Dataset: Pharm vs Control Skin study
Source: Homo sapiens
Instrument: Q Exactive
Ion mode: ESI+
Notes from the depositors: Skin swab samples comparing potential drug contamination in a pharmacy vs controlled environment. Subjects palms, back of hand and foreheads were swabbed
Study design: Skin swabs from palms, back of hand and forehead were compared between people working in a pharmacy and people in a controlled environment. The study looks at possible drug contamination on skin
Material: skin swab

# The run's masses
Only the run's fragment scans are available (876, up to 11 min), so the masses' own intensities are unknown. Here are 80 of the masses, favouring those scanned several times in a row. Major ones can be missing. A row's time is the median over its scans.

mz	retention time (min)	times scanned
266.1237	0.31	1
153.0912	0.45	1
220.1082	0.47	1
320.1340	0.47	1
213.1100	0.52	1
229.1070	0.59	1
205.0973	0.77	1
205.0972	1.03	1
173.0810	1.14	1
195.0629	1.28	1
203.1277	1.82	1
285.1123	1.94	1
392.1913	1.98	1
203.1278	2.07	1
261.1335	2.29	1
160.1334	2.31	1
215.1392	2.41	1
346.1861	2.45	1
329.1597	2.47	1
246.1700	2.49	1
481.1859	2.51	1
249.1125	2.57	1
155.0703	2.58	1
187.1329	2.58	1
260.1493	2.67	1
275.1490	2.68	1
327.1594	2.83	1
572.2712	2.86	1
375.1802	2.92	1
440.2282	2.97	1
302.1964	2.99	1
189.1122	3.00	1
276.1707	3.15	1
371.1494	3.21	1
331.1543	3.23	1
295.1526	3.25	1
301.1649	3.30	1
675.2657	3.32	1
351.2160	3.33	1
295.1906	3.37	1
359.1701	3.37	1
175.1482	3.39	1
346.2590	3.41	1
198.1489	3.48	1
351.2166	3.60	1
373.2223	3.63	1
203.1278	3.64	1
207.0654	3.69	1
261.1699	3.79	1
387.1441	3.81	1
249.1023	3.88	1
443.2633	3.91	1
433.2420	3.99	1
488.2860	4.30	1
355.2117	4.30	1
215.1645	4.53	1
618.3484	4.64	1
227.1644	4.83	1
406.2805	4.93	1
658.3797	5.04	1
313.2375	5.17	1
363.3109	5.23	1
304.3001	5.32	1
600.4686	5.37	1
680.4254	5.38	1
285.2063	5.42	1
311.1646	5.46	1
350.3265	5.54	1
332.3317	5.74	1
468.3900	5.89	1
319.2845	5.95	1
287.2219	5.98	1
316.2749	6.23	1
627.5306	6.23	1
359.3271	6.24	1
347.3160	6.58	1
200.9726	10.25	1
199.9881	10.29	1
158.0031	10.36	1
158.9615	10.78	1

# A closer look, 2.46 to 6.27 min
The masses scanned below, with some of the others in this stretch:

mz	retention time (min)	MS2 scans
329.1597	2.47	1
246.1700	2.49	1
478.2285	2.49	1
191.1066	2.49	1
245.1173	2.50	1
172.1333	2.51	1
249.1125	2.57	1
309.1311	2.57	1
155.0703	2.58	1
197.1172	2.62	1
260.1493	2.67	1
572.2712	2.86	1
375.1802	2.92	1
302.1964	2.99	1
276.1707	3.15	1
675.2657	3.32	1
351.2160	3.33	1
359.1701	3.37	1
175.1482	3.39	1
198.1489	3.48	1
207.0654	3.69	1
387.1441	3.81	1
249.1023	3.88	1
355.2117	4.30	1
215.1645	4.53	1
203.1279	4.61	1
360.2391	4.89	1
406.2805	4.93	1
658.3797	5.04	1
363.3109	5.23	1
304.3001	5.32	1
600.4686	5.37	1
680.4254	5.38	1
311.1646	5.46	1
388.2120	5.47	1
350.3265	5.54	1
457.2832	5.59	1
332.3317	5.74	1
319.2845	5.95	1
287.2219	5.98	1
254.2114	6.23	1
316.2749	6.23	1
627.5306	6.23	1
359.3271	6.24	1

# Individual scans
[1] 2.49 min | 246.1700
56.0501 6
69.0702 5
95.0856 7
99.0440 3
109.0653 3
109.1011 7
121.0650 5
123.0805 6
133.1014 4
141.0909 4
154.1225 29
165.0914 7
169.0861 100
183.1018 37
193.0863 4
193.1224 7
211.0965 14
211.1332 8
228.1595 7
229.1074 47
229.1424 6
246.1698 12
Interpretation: Ion formula C12H24NO4+; adduct and structure open.
Fragment ions:
56.0501 C3H6N+
69.0702 C5H9+
95.0856 C7H11+
109.1011 C8H13+
121.0650 C8H9O+
123.0805 C8H11O+
133.1014 C10H13+
141.0909 C8H13O2+
154.1225 C9H16NO+
165.0914 C10H13O2+
169.0861 C9H13O3+
183.1018 C10H15O3+
193.1224 C12H17O2+
211.1332 C12H19O3+
228.1595 C12H22NO3+
246.1698 precursor

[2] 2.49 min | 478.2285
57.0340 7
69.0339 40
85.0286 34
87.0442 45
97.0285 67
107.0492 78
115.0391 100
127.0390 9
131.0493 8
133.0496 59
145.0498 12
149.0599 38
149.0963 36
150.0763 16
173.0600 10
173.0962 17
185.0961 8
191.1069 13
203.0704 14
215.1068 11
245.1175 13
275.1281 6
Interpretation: C21H32O11, [M+NH4]+, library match (level 2). SMILES CC(CCc1ccc(O)cc1)OC1OC(COC2OCC(O)(CO)C2O)C(O)C(O)C1O No standard was run, so an isomer is possible.
Fragment ions:
57.0340 C3H5O+
69.0339 C4H5O+
85.0286 C4H5O2+
87.0442 C4H7O2+
97.0285 C5H5O2+
107.0492 C7H7O+
115.0391 C5H7O3+
127.0390 C6H7O3+
131.0493 C9H7O+
133.0496 C5H9O4+
145.0498 C6H9O4+
149.0599 C9H9O2+
149.0963 C10H13O+
150.0763 C5H12NO4+
173.0600 C11H9O2+
173.0962 C12H13O+
185.0961 C13H13O+
191.1069 C12H15O2+
203.0704 C12H11O3+
215.1068 C14H15O2+
245.1175 C15H17O3+

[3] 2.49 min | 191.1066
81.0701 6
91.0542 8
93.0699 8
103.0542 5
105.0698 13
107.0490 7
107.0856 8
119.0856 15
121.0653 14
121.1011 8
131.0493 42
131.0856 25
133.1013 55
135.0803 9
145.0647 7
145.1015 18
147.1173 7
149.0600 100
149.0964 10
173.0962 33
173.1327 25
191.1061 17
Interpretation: Ion formula C12H15O2+; adduct and structure open.
Fragment ions:
81.0701 C6H9+
91.0542 C7H7+
93.0699 C7H9+
103.0542 C8H7+
105.0698 C8H9+
107.0490 C7H7O+
107.0856 C8H11+
119.0856 C9H11+
121.0653 C8H9O+
121.1011 C9H13+
131.0493 C9H7O+
131.0856 C10H11+
133.1013 C10H13+
135.0803 C9H11O+
145.0647 C10H9O+
145.1015 C11H13+
147.1173 C11H15+
149.0600 C9H9O2+
149.0964 C10H13O+
173.0962 C12H13O+
191.1061 precursor

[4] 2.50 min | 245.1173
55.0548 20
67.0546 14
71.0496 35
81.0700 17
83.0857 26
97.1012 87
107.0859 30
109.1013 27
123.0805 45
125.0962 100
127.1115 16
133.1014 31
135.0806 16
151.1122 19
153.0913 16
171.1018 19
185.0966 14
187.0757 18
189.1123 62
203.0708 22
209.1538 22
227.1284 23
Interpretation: Ion formula C15H17O3+; adduct and structure open.
Fragment ions:
55.0548 C4H7+
67.0546 C5H7+
71.0496 C4H7O+
81.0700 C6H9+
83.0857 C6H11+
97.1012 C7H13+
107.0859 C8H11+
109.1013 C8H13+
123.0805 C8H11O+
125.0962 C8H13O+
133.1014 C10H13+
135.0806 C9H11O+
153.0913 C9H13O2+
185.0966 C13H13O+
187.0757 C12H11O2+
203.0708 C12H11O3+

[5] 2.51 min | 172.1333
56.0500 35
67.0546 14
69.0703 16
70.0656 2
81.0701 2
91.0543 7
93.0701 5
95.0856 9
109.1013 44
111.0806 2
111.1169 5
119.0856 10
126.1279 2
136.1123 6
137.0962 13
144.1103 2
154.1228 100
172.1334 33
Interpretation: Likely formula C9H17NO2 ([M+H]+, ion C9H18NO2+).
Fragment ions:
56.0500 C3H6N+
67.0546 C5H7+
69.0703 C5H9+
91.0543 C7H7+
93.0701 C7H9+
95.0856 C7H11+
109.1013 C8H13+
111.1169 C8H15+
119.0856 C9H11+
136.1123 C9H14N+
137.0962 C9H13O+
154.1228 C9H16NO+
172.1334 precursor

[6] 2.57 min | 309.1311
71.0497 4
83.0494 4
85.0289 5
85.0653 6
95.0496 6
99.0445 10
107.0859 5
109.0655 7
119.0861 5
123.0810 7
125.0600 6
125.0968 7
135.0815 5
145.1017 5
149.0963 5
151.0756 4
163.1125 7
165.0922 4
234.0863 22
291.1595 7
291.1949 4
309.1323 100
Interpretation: Likely formula C14H22O6 ([M+Na]+, ion C14H22NaO6+). Likely class: Benzene and substituted derivatives.
Fragment ions:
71.0497 C4H7O+
83.0494 C5H7O+
85.0289 C4H5O2+
85.0653 C5H9O+
95.0496 C6H7O+
99.0445 C5H7O2+
107.0859 C8H11+
109.0655 C7H9O+
119.0861 C9H11+
123.0810 C8H11O+
125.0600 C7H9O2+
125.0968 C8H13O+
135.0815 C9H11O+
145.1017 C11H13+
149.0963 C10H13O+
151.0756 C9H11O2+
163.1125 C11H15O+
234.0863 C11H15NaO4+•
309.1323 precursor
Ranked candidates for C14H22O6 [M+Na]+:
COc1cc(CCCO)cc(OC)c1OC(CO)CO 0.52
not listed 0.48

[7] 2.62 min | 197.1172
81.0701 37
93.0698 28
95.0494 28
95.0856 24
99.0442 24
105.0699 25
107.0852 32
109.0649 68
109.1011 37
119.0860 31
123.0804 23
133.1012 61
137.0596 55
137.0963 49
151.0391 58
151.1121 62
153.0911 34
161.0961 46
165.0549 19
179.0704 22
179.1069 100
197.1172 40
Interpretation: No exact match. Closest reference: 5-(6-Methyl-6-hydroxyheptyl)furan-2(5H)-one, CC(C)(O)CCCCCC1C=CC(=O)O1 ([M+H-H2O]+ 195.1380), shifted by +1.9793 (+O -CH2). That gives C11H17O3+. The scaffold is a hypothesis.
Fragment ions:
81.0701 C6H9+
93.0698 C7H9+
95.0494 C6H7O+
95.0856 C7H11+
99.0442 C5H7O2+
105.0699 C8H9+
107.0852 C8H11+
109.0649 C7H9O+
109.1011 C8H13+
119.0860 C9H11+
123.0804 C8H11O+
133.1012 C10H13+
137.0596 C8H9O2+
137.0963 C9H13O+
151.1121 C10H15O+
153.0911 C9H13O2+
161.0961 C11H13O+
179.1069 C11H15O2+
197.1172 precursor

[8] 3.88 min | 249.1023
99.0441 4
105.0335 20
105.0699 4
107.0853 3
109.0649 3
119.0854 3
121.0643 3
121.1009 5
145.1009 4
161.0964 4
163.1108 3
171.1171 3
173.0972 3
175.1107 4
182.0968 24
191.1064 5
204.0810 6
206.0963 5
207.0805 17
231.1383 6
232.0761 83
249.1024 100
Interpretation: Likely formula C16H12N2O ([M+H]+, ion C16H13N2O+).
Fragment ions:
105.0335 C7H5O+
105.0699 C8H9+
121.0643 C8H9O+
182.0968 C13H12N+
204.0810 C15H10N+
206.0963 C15H12N+
207.0805 C15H11O+
232.0761 C16H10NO+
249.1024 precursor
Ranked candidates for C16H12N2O [M+H]+:
2-cyano-3,3-diphenylprop-2-enamide, N#CC(C(N)=O)=C(c1ccccc1)c1ccccc1 0.51
5-imino-3,4-diphenylpyrrol-2-one, N=C1NC(=O)C(c2ccccc2)=C1c1ccccc1 0.03
not listed 0.46

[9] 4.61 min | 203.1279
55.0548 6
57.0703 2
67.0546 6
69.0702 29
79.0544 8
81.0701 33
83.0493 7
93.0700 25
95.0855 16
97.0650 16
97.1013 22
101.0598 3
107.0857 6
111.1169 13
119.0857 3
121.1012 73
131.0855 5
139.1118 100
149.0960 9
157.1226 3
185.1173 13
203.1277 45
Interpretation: [M+H]+ of Sebacic acid (C10H18O4); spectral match. O=C(O)CCCCCCCCC(=O)O. (Lipids and lipid-like molecules / Fatty Acyls).
Fragment ions:
55.0548 C4H7+
67.0546 C5H7+
69.0702 C5H9+
79.0544 C6H7+
81.0701 C6H9+
83.0493 C5H7O+
93.0700 C7H9+
95.0855 C7H11+
97.0650 C6H9O+
97.1013 C7H13+
107.0857 C8H11+
111.1169 C8H15+
121.1012 C9H13+
131.0855 C10H11+
139.1118 C9H15O+
149.0960 C10H13O+
203.1277 precursor

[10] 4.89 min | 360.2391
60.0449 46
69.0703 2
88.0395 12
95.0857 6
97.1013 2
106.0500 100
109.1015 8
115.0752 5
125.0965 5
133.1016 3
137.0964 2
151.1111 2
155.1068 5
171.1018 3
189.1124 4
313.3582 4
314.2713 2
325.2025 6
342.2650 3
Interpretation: Level 3: related to the [M+H]+ ion of Ser-C13:0, CCCCCCCCCCCCC(=O)NC(CO)C(=O)O, with +C2H2O2 (+58.0055 Da). Ion C18H34NO6+, neutral C18H33NO6. The link is tentative.
Fragment ions:
60.0449 C2H6NO+
69.0703 C5H9+
88.0395 C3H6NO2+
95.0857 C7H11+
97.1013 C7H13+
106.0500 C3H8NO3+
109.1015 C8H13+
115.0752 C6H11O2+
125.0965 C8H13O+
133.1016 C10H13+
137.0964 C9H13O+
151.1111 C10H15O+
155.1068 C9H15O2+

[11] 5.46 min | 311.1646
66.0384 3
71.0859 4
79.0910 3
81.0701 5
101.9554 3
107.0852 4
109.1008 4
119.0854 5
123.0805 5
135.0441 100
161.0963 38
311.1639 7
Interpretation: Ion formula C20H23O3+; adduct and structure open. Likely class: Linear 1,3-diarylpropanoids.
Fragment ions:
71.0859 C5H11+
81.0701 C6H9+
119.0854 C9H11+
123.0805 C8H11O+
135.0441 C8H7O2+
161.0963 C11H13O+
311.1639 precursor

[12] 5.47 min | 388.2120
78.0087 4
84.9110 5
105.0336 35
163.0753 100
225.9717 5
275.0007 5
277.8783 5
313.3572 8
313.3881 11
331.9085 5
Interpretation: Ion formula C22H30NO5+; adduct and structure open.
Fragment ions:
105.0336 C7H5O+
163.0753 C10H11O2+

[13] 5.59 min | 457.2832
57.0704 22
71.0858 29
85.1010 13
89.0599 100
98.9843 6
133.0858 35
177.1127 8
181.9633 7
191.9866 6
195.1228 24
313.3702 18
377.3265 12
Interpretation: Likely formula C21H44O8S ([M+H]+, ion C21H45O8S+).
Fragment ions:
57.0704 C4H9+
71.0858 C5H11+
85.1010 C6H13+
89.0599 C4H9O2+
133.0858 C6H13O3+
177.1127 C8H17O4+
195.1228 C8H19O5+
377.3265 C21H45O5+

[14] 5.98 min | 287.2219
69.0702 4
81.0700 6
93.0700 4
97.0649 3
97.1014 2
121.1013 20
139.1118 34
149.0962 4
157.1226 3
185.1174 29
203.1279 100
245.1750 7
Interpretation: Likely formula C16H30O4 ([M+H]+, ion C16H31O4+). Likely class: Fatty Acyls.
Fragment ions:
81.0700 C6H9+
121.1013 C9H13+
139.1118 C9H15O+
185.1174 C10H17O3+
203.1279 C10H19O4+
245.1750 C13H25O4+

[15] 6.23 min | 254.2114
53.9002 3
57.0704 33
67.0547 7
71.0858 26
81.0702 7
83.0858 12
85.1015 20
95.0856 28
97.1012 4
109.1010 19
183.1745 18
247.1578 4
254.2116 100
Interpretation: Ion formula C15H28NO2+; adduct and structure open.
Fragment ions:
57.0704 C4H9+
67.0547 C5H7+
71.0858 C5H11+
81.0702 C6H9+
83.0858 C6H11+
85.1015 C6H13+
95.0856 C7H11+
97.1012 C7H13+
109.1010 C8H13+
183.1745 C12H23O+
254.2116 precursor

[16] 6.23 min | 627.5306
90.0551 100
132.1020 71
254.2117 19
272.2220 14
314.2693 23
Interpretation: Ion formula C36H71N2O6+; adduct and structure open. Likely class: Carboxylic acids and derivatives.
Fragment ions:
90.0551 C3H8NO2+
132.1020 C6H14NO2+
254.2117 C15H28NO2+
272.2220 C15H30NO3+
314.2693 C18H36NO3+

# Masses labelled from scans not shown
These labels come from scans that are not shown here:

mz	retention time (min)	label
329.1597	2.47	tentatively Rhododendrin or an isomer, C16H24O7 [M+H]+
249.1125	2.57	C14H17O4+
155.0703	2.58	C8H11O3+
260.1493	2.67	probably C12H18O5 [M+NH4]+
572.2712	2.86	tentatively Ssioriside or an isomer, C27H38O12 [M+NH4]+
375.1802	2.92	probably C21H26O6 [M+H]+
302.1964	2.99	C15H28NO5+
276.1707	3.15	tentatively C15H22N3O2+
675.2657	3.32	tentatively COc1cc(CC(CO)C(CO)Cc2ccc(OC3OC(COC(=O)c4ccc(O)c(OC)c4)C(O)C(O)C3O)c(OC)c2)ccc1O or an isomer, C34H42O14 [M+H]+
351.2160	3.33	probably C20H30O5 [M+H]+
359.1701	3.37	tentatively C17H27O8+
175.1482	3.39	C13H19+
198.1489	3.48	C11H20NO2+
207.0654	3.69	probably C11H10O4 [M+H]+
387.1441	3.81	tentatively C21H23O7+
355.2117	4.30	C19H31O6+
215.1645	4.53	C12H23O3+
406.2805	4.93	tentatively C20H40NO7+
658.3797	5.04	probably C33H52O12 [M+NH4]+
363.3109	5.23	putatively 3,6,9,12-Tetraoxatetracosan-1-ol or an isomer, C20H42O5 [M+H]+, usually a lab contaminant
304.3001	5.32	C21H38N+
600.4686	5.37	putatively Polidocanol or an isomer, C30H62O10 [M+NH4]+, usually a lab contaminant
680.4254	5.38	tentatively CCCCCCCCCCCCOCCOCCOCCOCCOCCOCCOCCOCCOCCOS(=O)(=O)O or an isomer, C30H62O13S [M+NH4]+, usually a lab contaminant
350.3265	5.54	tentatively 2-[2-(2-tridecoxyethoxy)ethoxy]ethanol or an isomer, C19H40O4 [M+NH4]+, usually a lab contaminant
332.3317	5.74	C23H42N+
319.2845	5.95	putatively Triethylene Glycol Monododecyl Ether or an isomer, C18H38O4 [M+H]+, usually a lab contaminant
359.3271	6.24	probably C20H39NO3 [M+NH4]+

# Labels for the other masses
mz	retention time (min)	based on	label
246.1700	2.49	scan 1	C12H24NO4+
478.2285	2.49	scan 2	putatively CC(CCc1ccc(O)cc1)OC1OC(COC2OCC(O)(CO)C2O)C(O)C(O)C1O or an isomer, C21H32O11 [M+NH4]+
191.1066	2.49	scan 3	C12H15O2+
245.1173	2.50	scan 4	C15H17O3+
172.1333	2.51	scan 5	probably C9H17NO2 [M+H]+
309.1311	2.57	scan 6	probably C14H22O6 [M+Na]+
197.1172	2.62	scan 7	C11H17O3+
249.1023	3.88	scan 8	probably C16H12N2O [M+H]+
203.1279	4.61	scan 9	putatively Sebacic acid, C10H18O4 [M+H]+
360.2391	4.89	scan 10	probably C18H33NO6 [M+H]+
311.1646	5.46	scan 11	C20H23O3+
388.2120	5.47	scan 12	C22H30NO5+
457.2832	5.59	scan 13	probably C21H44O8S [M+H]+
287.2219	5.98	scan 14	probably C16H30O4 [M+H]+
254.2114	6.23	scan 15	C15H28NO2+
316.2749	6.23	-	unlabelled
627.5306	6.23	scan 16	C36H71N2O6+